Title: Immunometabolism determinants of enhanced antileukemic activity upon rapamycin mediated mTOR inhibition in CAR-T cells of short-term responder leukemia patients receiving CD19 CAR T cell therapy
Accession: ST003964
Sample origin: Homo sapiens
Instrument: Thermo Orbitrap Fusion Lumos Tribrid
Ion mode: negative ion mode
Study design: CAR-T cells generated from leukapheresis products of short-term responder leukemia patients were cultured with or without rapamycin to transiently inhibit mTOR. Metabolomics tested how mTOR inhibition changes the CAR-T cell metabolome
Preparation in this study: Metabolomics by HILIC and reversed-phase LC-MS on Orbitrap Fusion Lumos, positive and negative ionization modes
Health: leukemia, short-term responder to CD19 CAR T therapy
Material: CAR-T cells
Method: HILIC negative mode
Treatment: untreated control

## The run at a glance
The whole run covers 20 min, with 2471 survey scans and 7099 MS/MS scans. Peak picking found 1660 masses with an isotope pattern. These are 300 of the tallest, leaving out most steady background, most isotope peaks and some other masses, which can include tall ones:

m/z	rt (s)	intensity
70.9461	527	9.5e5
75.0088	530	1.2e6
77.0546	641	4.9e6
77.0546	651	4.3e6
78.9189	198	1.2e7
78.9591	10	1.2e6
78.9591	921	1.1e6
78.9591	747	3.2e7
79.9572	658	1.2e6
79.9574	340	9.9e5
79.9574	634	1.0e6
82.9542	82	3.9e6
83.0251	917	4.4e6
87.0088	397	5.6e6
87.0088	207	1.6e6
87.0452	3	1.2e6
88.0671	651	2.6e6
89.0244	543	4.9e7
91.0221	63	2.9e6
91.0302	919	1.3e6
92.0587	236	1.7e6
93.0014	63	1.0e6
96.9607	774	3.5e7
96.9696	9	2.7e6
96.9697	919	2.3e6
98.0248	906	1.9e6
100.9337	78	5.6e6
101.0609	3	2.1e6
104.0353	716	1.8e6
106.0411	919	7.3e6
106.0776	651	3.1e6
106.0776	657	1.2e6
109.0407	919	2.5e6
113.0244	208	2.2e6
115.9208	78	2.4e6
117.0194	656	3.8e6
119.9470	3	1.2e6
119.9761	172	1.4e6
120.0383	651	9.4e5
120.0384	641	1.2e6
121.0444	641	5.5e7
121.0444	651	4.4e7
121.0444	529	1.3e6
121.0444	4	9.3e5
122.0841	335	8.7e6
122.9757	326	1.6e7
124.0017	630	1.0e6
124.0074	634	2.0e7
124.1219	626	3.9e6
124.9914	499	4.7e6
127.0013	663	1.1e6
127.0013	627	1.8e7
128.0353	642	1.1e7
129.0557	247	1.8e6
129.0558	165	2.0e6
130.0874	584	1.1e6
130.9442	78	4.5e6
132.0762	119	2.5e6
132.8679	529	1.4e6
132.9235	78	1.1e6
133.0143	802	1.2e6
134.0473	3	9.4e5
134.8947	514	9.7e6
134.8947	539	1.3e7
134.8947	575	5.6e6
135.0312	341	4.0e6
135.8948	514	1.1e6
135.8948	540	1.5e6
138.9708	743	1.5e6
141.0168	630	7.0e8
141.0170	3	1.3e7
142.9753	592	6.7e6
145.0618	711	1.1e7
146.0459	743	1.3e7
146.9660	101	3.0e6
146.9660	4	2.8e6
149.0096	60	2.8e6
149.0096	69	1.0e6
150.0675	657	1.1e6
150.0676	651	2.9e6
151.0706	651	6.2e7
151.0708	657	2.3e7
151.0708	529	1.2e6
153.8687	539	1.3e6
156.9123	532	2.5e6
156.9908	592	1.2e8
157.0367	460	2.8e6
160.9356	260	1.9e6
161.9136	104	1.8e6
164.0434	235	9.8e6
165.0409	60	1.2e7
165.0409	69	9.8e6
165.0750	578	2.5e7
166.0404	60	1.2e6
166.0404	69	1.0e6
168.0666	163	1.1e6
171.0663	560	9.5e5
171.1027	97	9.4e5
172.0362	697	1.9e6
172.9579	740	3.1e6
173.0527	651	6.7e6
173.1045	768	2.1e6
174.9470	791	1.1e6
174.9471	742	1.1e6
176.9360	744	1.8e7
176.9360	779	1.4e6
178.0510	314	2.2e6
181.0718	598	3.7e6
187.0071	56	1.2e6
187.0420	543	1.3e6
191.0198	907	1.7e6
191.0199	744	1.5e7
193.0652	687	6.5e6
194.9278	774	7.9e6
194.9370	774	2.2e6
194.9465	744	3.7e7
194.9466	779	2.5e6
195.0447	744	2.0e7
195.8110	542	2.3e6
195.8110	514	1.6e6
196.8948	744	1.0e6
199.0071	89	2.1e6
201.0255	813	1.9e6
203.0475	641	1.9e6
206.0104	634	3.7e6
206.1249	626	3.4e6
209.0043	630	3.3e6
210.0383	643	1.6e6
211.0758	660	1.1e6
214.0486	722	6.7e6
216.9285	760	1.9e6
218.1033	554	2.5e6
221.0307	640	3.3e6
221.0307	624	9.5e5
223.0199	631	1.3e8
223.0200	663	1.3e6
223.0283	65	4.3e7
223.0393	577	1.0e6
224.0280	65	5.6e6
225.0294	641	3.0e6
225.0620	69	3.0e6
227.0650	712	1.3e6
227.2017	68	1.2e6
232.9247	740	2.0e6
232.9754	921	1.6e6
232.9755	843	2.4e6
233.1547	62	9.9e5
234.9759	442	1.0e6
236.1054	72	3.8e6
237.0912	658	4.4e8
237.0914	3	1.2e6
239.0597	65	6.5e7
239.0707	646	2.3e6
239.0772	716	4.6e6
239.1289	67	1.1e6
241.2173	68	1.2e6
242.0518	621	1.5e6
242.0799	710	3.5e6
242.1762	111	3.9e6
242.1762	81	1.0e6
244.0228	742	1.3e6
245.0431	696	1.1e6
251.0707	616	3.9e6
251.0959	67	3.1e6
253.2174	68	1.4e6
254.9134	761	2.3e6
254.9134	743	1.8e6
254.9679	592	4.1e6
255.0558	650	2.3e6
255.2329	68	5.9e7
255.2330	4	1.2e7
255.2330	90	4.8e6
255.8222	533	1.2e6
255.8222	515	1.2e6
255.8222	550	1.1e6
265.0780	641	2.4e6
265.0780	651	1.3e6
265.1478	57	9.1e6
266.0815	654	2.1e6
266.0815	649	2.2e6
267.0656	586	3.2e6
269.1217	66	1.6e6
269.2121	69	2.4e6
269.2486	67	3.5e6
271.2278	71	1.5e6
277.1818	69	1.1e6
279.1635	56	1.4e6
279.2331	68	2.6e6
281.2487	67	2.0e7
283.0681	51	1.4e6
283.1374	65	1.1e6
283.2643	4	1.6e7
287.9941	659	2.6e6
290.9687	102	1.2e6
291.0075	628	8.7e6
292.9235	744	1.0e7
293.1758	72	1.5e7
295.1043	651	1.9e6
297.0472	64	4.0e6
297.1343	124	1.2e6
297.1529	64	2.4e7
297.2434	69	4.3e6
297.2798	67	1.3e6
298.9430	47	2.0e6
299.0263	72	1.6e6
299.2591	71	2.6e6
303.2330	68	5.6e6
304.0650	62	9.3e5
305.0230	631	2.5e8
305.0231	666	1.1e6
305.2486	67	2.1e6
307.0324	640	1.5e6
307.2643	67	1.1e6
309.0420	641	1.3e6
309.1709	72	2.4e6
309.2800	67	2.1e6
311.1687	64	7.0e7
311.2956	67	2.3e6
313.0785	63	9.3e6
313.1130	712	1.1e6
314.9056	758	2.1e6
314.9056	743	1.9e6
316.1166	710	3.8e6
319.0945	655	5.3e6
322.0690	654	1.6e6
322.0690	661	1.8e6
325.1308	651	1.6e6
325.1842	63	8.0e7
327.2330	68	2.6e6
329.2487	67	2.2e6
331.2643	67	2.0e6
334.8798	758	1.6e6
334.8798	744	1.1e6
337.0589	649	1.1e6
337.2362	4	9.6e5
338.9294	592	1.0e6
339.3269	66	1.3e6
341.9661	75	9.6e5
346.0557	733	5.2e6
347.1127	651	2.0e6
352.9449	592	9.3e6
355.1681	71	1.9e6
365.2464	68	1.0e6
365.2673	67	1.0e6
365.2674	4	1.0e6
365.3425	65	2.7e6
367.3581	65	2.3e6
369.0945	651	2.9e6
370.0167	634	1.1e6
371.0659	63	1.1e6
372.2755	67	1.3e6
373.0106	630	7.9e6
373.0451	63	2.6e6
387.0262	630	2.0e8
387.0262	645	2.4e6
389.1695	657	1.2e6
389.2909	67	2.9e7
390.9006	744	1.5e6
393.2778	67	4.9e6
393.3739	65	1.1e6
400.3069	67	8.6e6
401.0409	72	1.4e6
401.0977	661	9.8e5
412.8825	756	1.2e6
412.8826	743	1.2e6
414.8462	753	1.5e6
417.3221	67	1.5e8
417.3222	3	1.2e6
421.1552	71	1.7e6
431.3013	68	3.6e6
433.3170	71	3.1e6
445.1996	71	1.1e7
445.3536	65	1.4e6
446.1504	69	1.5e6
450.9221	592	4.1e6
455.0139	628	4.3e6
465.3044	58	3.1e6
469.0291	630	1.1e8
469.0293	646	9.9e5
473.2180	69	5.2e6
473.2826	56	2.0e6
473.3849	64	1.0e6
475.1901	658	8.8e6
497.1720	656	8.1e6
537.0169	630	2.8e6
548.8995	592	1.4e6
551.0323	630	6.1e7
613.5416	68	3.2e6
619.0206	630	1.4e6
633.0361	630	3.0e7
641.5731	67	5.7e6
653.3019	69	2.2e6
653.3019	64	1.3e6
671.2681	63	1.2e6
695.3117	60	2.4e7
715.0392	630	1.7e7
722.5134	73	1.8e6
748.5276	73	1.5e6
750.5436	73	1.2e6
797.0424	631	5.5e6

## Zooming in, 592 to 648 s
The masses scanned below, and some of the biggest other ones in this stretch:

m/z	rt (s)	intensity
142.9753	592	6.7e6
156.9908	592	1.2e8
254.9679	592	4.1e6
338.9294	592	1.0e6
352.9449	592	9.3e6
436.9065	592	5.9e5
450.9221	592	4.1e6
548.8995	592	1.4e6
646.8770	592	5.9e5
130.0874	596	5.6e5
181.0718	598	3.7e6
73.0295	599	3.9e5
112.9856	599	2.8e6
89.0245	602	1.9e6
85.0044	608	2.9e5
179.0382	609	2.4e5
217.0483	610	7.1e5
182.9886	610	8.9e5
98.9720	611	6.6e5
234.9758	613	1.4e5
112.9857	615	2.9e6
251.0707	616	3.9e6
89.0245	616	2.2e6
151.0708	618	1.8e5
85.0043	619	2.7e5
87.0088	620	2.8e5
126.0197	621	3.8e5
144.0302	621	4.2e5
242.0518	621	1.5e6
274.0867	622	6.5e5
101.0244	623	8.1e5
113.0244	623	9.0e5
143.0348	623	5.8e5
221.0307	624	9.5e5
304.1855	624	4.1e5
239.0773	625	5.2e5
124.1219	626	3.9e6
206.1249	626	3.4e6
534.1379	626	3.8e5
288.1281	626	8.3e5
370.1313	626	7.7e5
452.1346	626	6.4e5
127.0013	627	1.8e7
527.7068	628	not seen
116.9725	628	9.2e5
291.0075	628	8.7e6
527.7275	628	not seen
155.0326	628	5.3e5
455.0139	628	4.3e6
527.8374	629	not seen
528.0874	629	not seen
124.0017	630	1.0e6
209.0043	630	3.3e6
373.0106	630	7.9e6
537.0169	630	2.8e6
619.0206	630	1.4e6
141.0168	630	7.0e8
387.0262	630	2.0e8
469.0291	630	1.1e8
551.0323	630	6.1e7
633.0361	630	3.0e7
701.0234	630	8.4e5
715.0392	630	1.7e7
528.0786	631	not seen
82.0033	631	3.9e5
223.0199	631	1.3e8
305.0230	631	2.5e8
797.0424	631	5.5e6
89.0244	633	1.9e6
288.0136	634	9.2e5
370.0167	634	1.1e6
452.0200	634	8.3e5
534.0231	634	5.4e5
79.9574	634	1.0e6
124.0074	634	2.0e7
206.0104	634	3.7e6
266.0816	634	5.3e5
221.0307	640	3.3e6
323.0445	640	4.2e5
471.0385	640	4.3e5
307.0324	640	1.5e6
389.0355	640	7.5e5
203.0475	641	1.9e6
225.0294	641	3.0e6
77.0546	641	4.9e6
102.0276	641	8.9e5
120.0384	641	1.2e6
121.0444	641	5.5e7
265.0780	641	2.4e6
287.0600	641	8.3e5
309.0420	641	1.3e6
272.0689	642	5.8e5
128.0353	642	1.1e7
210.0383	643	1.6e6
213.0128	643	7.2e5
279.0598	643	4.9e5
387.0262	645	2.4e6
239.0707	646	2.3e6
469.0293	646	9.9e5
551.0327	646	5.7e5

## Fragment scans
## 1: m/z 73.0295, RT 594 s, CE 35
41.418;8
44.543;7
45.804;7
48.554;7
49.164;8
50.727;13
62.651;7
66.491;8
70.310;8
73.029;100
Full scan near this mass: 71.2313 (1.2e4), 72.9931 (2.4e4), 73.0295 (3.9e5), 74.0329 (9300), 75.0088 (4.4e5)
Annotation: Composition C3H5O2-; not identified further. This scan alone may not settle the call.

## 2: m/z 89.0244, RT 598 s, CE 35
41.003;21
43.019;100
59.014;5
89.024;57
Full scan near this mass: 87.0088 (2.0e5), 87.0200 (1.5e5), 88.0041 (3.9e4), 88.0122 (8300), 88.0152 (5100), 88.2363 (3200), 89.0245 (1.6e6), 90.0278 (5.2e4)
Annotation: Composition C3H5O3-; not identified further. Possibly formed in the source.

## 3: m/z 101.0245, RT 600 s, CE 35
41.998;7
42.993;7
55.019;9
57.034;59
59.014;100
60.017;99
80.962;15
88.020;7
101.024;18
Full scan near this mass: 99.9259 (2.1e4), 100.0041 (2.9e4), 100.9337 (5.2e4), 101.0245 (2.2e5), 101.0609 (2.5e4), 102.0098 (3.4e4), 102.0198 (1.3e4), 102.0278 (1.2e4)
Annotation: Composition C4H5O3-; not identified further. Possibly formed in the source.

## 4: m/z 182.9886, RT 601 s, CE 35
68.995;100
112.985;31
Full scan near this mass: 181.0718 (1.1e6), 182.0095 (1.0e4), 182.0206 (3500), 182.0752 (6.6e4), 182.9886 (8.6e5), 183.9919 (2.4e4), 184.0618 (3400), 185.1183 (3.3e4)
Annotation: Assigned product ions: 112.985 C2F3O2-, 68.995 CF3-. Composition C3HF6O2-; not identified further.

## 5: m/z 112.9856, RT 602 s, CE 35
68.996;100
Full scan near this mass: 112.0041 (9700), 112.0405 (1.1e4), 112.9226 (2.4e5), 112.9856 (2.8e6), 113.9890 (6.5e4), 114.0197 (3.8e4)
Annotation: Composition C2F3O2-; not identified further. Class: Carboxylic acids and derivatives. Possibly formed in the source.

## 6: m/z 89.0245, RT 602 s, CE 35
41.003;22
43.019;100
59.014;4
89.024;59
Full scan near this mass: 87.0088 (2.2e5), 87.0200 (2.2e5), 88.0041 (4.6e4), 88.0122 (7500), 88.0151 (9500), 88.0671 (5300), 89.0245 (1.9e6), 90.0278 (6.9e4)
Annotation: Fragment formulas: 59.014 C2H3O2-, 43.019 C2H3O-, 41.003 C2HO-. Composition C3H5O3-; not identified further. Possibly formed in the source.

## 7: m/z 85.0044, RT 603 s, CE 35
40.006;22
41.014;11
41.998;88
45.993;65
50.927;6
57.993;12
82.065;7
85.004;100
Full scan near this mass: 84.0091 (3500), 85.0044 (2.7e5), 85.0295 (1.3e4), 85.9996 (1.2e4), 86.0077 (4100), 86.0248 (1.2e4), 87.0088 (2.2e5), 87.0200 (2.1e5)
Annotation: Composition C2HN2O2-; not identified further.

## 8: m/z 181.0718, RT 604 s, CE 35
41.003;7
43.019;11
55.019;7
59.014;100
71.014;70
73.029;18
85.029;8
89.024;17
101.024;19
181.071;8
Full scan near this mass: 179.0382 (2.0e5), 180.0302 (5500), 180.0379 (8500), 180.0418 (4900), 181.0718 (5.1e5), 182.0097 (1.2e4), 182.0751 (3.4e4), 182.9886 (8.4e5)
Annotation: Peaks explained: 71.014 C3H3O2-, 59.014 C2H3O2-. C6H14O6, [M-H]-: Mannitol or an isomer (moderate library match). OCC(O)C(O)C(O)C(O)CO Isomers are not excluded. (Organic oxygen compounds > Organooxygen compounds)

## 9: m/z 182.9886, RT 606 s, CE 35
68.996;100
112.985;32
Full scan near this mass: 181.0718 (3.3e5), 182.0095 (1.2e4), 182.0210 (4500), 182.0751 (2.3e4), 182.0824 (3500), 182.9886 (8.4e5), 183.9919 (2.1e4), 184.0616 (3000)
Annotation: Fragment formulas: 112.985 C2F3O2-, 68.996 CF3-. Composition C3HF6O2-; not identified further. Class: Organooxygen compounds.

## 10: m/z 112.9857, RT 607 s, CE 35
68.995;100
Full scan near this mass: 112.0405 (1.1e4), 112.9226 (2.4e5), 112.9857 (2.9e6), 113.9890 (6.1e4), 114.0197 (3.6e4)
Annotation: Composition C2F3O2-; not identified further. Class: Carboxylic acids and derivatives. Possibly formed in the source.

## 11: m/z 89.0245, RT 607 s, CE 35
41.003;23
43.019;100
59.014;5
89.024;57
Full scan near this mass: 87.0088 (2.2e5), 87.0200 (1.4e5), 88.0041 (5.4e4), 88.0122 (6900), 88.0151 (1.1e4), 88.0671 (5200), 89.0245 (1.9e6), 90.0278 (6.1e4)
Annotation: Fragment formulas: 43.019 C2H3O-, 41.003 C2HO-. Composition C3H5O3-; not identified further. Possibly formed in the source.

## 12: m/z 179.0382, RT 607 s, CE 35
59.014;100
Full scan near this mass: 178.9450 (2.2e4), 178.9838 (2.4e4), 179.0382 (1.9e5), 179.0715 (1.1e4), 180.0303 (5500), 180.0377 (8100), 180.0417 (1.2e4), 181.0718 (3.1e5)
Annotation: C6H11O4S-; most likely C6H12O4S as [M-H]-. No structure assigned.

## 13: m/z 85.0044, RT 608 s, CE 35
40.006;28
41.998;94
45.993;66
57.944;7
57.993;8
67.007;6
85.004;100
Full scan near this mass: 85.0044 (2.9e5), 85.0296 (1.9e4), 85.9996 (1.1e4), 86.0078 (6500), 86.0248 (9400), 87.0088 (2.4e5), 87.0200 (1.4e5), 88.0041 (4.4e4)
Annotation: Composition C2HN2O2-; not identified further.

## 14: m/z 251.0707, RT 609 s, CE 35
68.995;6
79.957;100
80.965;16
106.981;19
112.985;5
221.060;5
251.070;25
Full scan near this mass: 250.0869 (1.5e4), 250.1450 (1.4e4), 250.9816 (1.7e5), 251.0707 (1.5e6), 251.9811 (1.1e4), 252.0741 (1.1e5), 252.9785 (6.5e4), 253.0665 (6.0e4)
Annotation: Fragment formulas: 106.981 C2H3O3S-, 80.965 HO3S-. C8H15N2O5S-; most likely C8H16N2O5S as [M-H]-. No structure assigned.

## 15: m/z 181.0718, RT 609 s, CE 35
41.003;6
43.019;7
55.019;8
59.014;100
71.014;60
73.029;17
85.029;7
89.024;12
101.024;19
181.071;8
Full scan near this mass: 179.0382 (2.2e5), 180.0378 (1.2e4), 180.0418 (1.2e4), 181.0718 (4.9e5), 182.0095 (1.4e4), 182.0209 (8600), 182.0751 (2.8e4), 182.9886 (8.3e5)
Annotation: Formula C6H14O6, ion [M-H]-. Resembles Mannitol (OCC(O)C(O)C(O)C(O)CO) but not peak for peak; possibly an isomer. Compound class: Organic oxygen compounds > Organooxygen compounds.

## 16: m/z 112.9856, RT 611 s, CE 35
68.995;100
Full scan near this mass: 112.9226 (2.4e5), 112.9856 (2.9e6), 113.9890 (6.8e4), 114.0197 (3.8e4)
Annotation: C2F3O2-; most likely C2HF3O2 as [M-H]-. No structure assigned. Class: Carboxylic acids and derivatives.
Ranked candidates for C2HF3O2 [M-H]-: Trifluoroacetic acid, O=C(O)C(F)(F)F (52%) | none of these (48%)

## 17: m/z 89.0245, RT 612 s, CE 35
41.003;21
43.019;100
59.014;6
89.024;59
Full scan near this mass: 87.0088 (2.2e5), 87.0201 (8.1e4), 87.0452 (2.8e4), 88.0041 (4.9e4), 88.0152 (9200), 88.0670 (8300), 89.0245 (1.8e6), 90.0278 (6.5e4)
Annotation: Composition C3H5O3-; not identified further. Possibly formed in the source.

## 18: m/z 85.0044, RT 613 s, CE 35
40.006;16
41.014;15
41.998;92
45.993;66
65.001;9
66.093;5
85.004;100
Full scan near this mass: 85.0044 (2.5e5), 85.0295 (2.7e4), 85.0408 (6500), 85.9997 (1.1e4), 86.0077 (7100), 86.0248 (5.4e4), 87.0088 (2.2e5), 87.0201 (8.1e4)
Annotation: Composition C2HN2O2-; not identified further.

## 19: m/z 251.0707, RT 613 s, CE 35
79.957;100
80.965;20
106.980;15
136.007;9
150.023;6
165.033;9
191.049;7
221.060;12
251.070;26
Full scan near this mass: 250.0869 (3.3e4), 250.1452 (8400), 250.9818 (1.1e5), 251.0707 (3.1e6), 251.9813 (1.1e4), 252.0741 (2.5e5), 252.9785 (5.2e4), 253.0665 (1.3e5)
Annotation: Fragments: 221.060 C7H13N2O4S-, 106.980 C2H3O3S-, 80.965 HO3S-. Composition C8H15N2O5S-; not identified further.

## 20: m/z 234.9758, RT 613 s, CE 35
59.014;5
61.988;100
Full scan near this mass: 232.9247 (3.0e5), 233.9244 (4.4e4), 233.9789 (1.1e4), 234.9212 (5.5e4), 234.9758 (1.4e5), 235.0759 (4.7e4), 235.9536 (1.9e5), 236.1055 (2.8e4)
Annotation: Ranked ion formulas (unconfirmed): C6H4ClN2O6-, score 0.10.

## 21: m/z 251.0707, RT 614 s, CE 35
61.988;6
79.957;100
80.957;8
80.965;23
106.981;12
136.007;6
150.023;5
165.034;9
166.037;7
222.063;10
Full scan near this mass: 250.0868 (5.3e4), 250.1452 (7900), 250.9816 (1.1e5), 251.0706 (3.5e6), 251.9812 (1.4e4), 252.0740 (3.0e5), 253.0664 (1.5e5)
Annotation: Fragment formulas: 106.981 C2H3O3S-, 80.965 HO3S-. C8H15N2O5S-; most likely C8H16N2O5S as [M-H]-. No structure assigned.

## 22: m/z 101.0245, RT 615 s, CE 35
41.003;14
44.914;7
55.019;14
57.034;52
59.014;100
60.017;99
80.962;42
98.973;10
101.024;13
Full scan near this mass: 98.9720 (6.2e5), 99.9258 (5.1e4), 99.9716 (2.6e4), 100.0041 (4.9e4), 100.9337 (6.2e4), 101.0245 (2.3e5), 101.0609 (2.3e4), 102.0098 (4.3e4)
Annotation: Assigned product ions: 59.014 C2H3O2-, 57.034 C3H5O-, 41.003 C2HO-. Composition C4H5O3-; not identified further.

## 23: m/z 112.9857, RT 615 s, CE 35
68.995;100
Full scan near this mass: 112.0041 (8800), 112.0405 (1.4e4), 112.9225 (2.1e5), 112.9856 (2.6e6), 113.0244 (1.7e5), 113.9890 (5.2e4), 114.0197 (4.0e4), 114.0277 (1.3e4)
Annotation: C2F3O2-; most likely C2HF3O2 as [M-H]-. No structure assigned. Class: Carboxylic acids and derivatives.
Ranked candidates for C2HF3O2 [M-H]-: Trifluoroacetic acid, O=C(O)C(F)(F)F (52%) | none of these (48%)

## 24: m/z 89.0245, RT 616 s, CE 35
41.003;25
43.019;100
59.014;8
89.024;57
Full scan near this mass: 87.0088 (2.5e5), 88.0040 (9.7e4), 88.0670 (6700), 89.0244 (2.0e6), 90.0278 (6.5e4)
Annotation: Composition C3H5O3-; not identified further.

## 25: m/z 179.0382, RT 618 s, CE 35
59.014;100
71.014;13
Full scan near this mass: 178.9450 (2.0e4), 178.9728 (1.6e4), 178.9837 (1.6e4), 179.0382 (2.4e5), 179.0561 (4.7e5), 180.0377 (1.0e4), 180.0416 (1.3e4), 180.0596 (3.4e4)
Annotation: C6H11O4S-; most likely C6H12O4S as [M-H]-. No structure assigned. Class: Organooxygen compounds.

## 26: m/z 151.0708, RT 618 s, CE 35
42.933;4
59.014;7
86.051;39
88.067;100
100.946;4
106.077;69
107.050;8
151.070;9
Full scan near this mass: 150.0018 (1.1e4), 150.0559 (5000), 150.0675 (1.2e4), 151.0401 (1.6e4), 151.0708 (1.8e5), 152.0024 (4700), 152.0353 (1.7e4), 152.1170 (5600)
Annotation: Small ions: 59.014 C2H3O2-.

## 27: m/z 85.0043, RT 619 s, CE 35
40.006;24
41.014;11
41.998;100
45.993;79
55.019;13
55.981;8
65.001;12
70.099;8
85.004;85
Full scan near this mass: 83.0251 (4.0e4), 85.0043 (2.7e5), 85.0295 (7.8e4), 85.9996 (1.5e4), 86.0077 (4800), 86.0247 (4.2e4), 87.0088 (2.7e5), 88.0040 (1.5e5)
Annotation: Composition C2HN2O2-; not identified further.

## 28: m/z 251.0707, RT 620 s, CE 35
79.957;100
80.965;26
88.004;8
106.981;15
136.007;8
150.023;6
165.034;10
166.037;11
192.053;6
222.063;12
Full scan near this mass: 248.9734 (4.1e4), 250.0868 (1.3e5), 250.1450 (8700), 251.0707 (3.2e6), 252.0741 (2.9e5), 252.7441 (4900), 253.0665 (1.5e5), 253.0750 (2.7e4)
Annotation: C8H15N2O5S-; most likely C8H16N2O5S as [M-H]-. No structure assigned.

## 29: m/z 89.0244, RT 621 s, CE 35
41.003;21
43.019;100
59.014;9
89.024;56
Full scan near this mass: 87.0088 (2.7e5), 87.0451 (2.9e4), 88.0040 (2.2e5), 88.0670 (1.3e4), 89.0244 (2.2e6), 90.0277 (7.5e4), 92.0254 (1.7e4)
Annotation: Composition C3H5O3-; not identified further.

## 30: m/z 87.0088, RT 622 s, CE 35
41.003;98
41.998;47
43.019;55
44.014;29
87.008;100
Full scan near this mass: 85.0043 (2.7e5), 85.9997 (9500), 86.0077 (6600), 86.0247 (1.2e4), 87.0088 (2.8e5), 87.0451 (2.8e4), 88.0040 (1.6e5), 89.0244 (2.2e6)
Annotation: Composition C3H3O3-; not identified further. Possibly formed in the source.

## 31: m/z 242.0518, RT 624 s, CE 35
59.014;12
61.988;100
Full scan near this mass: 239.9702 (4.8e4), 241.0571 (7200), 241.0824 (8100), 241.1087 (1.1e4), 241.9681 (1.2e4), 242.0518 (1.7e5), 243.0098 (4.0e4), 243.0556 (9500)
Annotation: Ion formula probably C6H12NO9-.

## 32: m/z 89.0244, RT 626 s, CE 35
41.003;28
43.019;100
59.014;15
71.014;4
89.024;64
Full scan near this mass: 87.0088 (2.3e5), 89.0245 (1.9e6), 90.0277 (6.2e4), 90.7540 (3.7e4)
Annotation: Composition C3H5O3-; not identified further.

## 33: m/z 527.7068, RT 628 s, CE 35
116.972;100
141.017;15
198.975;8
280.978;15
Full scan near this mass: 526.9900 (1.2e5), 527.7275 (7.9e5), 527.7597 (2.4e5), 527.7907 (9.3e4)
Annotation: Likely inorganic or metal-containing ion.

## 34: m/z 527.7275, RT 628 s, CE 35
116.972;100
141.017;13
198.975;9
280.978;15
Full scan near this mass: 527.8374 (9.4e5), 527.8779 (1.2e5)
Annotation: Likely inorganic or metal-containing ion.

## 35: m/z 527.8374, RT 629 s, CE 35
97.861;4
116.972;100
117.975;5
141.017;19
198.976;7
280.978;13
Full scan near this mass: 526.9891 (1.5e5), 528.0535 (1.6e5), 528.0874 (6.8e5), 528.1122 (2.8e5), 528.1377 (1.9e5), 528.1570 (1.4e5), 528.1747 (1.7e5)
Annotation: Likely inorganic or metal-containing ion.

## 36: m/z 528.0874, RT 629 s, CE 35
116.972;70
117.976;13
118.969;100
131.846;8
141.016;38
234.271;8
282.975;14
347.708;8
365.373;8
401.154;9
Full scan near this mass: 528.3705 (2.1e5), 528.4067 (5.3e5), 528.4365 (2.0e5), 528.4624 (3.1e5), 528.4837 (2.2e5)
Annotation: Likely inorganic or metal-containing ion.

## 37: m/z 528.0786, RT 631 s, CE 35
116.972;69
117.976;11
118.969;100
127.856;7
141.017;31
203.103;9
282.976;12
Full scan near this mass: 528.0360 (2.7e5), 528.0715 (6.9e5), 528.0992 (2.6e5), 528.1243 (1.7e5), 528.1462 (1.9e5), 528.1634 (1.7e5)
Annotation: Likely inorganic or metal-containing ion.

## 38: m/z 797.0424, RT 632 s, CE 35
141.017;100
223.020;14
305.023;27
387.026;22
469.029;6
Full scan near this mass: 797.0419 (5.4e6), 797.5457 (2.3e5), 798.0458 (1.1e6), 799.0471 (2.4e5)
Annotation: Reads as salt cluster ion (C20H30O20Na9-).

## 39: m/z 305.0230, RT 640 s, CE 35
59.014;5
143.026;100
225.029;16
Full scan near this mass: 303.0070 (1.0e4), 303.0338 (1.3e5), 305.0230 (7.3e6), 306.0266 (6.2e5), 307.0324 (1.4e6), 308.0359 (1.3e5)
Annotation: Reads as salt cluster ion (C8H12O8Na3-). This scan alone may not settle the call.

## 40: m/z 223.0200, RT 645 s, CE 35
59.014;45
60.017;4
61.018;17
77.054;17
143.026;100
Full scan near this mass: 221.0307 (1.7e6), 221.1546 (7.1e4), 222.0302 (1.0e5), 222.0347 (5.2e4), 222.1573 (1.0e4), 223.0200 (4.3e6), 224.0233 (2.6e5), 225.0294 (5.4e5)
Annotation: Reads as salt cluster ion (C6H9O6Na2-). This scan alone may not settle the call.

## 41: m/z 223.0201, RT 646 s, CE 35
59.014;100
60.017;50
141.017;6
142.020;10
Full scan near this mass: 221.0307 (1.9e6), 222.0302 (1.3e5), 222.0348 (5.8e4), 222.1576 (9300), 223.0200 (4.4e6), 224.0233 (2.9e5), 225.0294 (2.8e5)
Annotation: Reads as salt cluster ion (C6H9O6Na2-).

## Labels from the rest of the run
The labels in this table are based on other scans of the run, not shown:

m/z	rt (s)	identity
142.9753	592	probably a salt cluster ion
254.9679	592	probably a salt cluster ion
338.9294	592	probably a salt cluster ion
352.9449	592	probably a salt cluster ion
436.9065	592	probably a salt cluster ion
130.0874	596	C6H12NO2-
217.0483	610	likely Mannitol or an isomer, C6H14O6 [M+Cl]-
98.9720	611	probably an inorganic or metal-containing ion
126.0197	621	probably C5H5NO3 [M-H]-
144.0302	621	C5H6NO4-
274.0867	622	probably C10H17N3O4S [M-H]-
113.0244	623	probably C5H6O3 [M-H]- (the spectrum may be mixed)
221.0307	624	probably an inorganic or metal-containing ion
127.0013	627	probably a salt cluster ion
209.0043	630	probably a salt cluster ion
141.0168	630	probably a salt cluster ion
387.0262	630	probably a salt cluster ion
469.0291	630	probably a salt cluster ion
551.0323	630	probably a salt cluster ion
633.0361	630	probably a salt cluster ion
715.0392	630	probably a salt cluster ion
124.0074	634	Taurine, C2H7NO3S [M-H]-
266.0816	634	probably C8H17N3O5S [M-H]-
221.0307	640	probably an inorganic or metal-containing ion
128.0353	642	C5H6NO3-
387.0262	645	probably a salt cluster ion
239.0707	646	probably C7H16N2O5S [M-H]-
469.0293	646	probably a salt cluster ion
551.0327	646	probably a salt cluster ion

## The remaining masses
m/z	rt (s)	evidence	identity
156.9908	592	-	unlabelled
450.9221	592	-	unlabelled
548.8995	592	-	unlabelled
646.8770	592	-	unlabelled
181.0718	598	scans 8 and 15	tentatively Mannitol or an isomer, C6H14O6 [M-H]-
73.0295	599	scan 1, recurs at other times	probably C3H5O2- (perhaps background, or a peak's tail)
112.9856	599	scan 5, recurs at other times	C2F3O2- (perhaps background, or a peak's tail)
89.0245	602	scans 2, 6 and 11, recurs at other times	C3H5O3- (perhaps background, or a peak's tail)
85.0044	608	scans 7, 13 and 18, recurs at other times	C2HN2O2- (perhaps background, or a peak's tail)
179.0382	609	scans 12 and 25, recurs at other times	probably C6H12O4S [M-H]- (perhaps background, or a peak's tail)
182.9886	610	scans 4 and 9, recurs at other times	C3HF6O2- (perhaps background, or a peak's tail)
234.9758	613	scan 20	unlabelled
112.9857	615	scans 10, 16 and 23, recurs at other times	probably C2HF3O2 [M-H]- (perhaps background, or a peak's tail)
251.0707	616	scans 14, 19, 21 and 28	probably C8H16N2O5S [M-H]-
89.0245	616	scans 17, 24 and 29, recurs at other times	C3H5O3- (perhaps background, or a peak's tail)
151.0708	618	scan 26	unlabelled
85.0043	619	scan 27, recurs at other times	C2HN2O2- (perhaps background, or a peak's tail)
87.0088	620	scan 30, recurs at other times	C3H3O3- (perhaps background, or a peak's tail)
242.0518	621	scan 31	tentatively C6H12NO9-
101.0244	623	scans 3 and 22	C4H5O3-
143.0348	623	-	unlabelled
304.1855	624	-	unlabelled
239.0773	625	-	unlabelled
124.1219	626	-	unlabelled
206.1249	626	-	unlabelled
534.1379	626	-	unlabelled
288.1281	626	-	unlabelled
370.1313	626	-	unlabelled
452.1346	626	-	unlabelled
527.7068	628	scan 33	probably an inorganic or metal-containing ion (not in the survey scan, so doubtful)
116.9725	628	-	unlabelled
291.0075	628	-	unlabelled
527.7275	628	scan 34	probably an inorganic or metal-containing ion (not in the survey scan, so doubtful)
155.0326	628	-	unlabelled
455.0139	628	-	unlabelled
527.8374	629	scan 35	probably an inorganic or metal-containing ion (not in the survey scan, so doubtful)
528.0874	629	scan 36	probably an inorganic or metal-containing ion (not in the survey scan, so doubtful)
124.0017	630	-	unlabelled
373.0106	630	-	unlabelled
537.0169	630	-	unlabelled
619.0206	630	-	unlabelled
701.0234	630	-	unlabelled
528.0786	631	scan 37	probably an inorganic or metal-containing ion (not in the survey scan, so doubtful)
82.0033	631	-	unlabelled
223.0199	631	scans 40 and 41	probably a salt cluster ion
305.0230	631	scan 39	probably a salt cluster ion
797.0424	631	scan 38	probably a salt cluster ion
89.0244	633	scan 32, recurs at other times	C3H5O3- (perhaps background, or a peak's tail)
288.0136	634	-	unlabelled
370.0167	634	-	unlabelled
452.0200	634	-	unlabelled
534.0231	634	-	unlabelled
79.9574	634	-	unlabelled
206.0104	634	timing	probably [M-H+CH3COONa]- of the molecule that gives 124.0074 (Taurine)
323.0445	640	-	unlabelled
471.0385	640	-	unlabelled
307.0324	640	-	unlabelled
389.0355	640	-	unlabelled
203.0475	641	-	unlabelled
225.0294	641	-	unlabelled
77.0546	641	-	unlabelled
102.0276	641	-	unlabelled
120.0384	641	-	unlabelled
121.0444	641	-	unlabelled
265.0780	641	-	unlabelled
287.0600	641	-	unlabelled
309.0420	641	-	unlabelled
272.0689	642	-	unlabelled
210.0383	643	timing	probably [M-H+CH3COONa]- of the molecule that gives 128.0353 (C5H7NO3)
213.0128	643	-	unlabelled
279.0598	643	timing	probably [2M+Na-2H]- of the molecule that gives 128.0353 (C5H7NO3)

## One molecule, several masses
- At 634 s, 2 masses probably come from one molecule, Taurine (C2H7NO3S): 124.0074 [M-H]- and 206.0104 [M-H+CH3COONa]-.
- At 642 s, 3 masses probably come from one molecule, C5H7NO3: 128.0353 [M-H]-, 210.0383 [M-H+CH3COONa]- and 279.0598 [2M+Na-2H]-.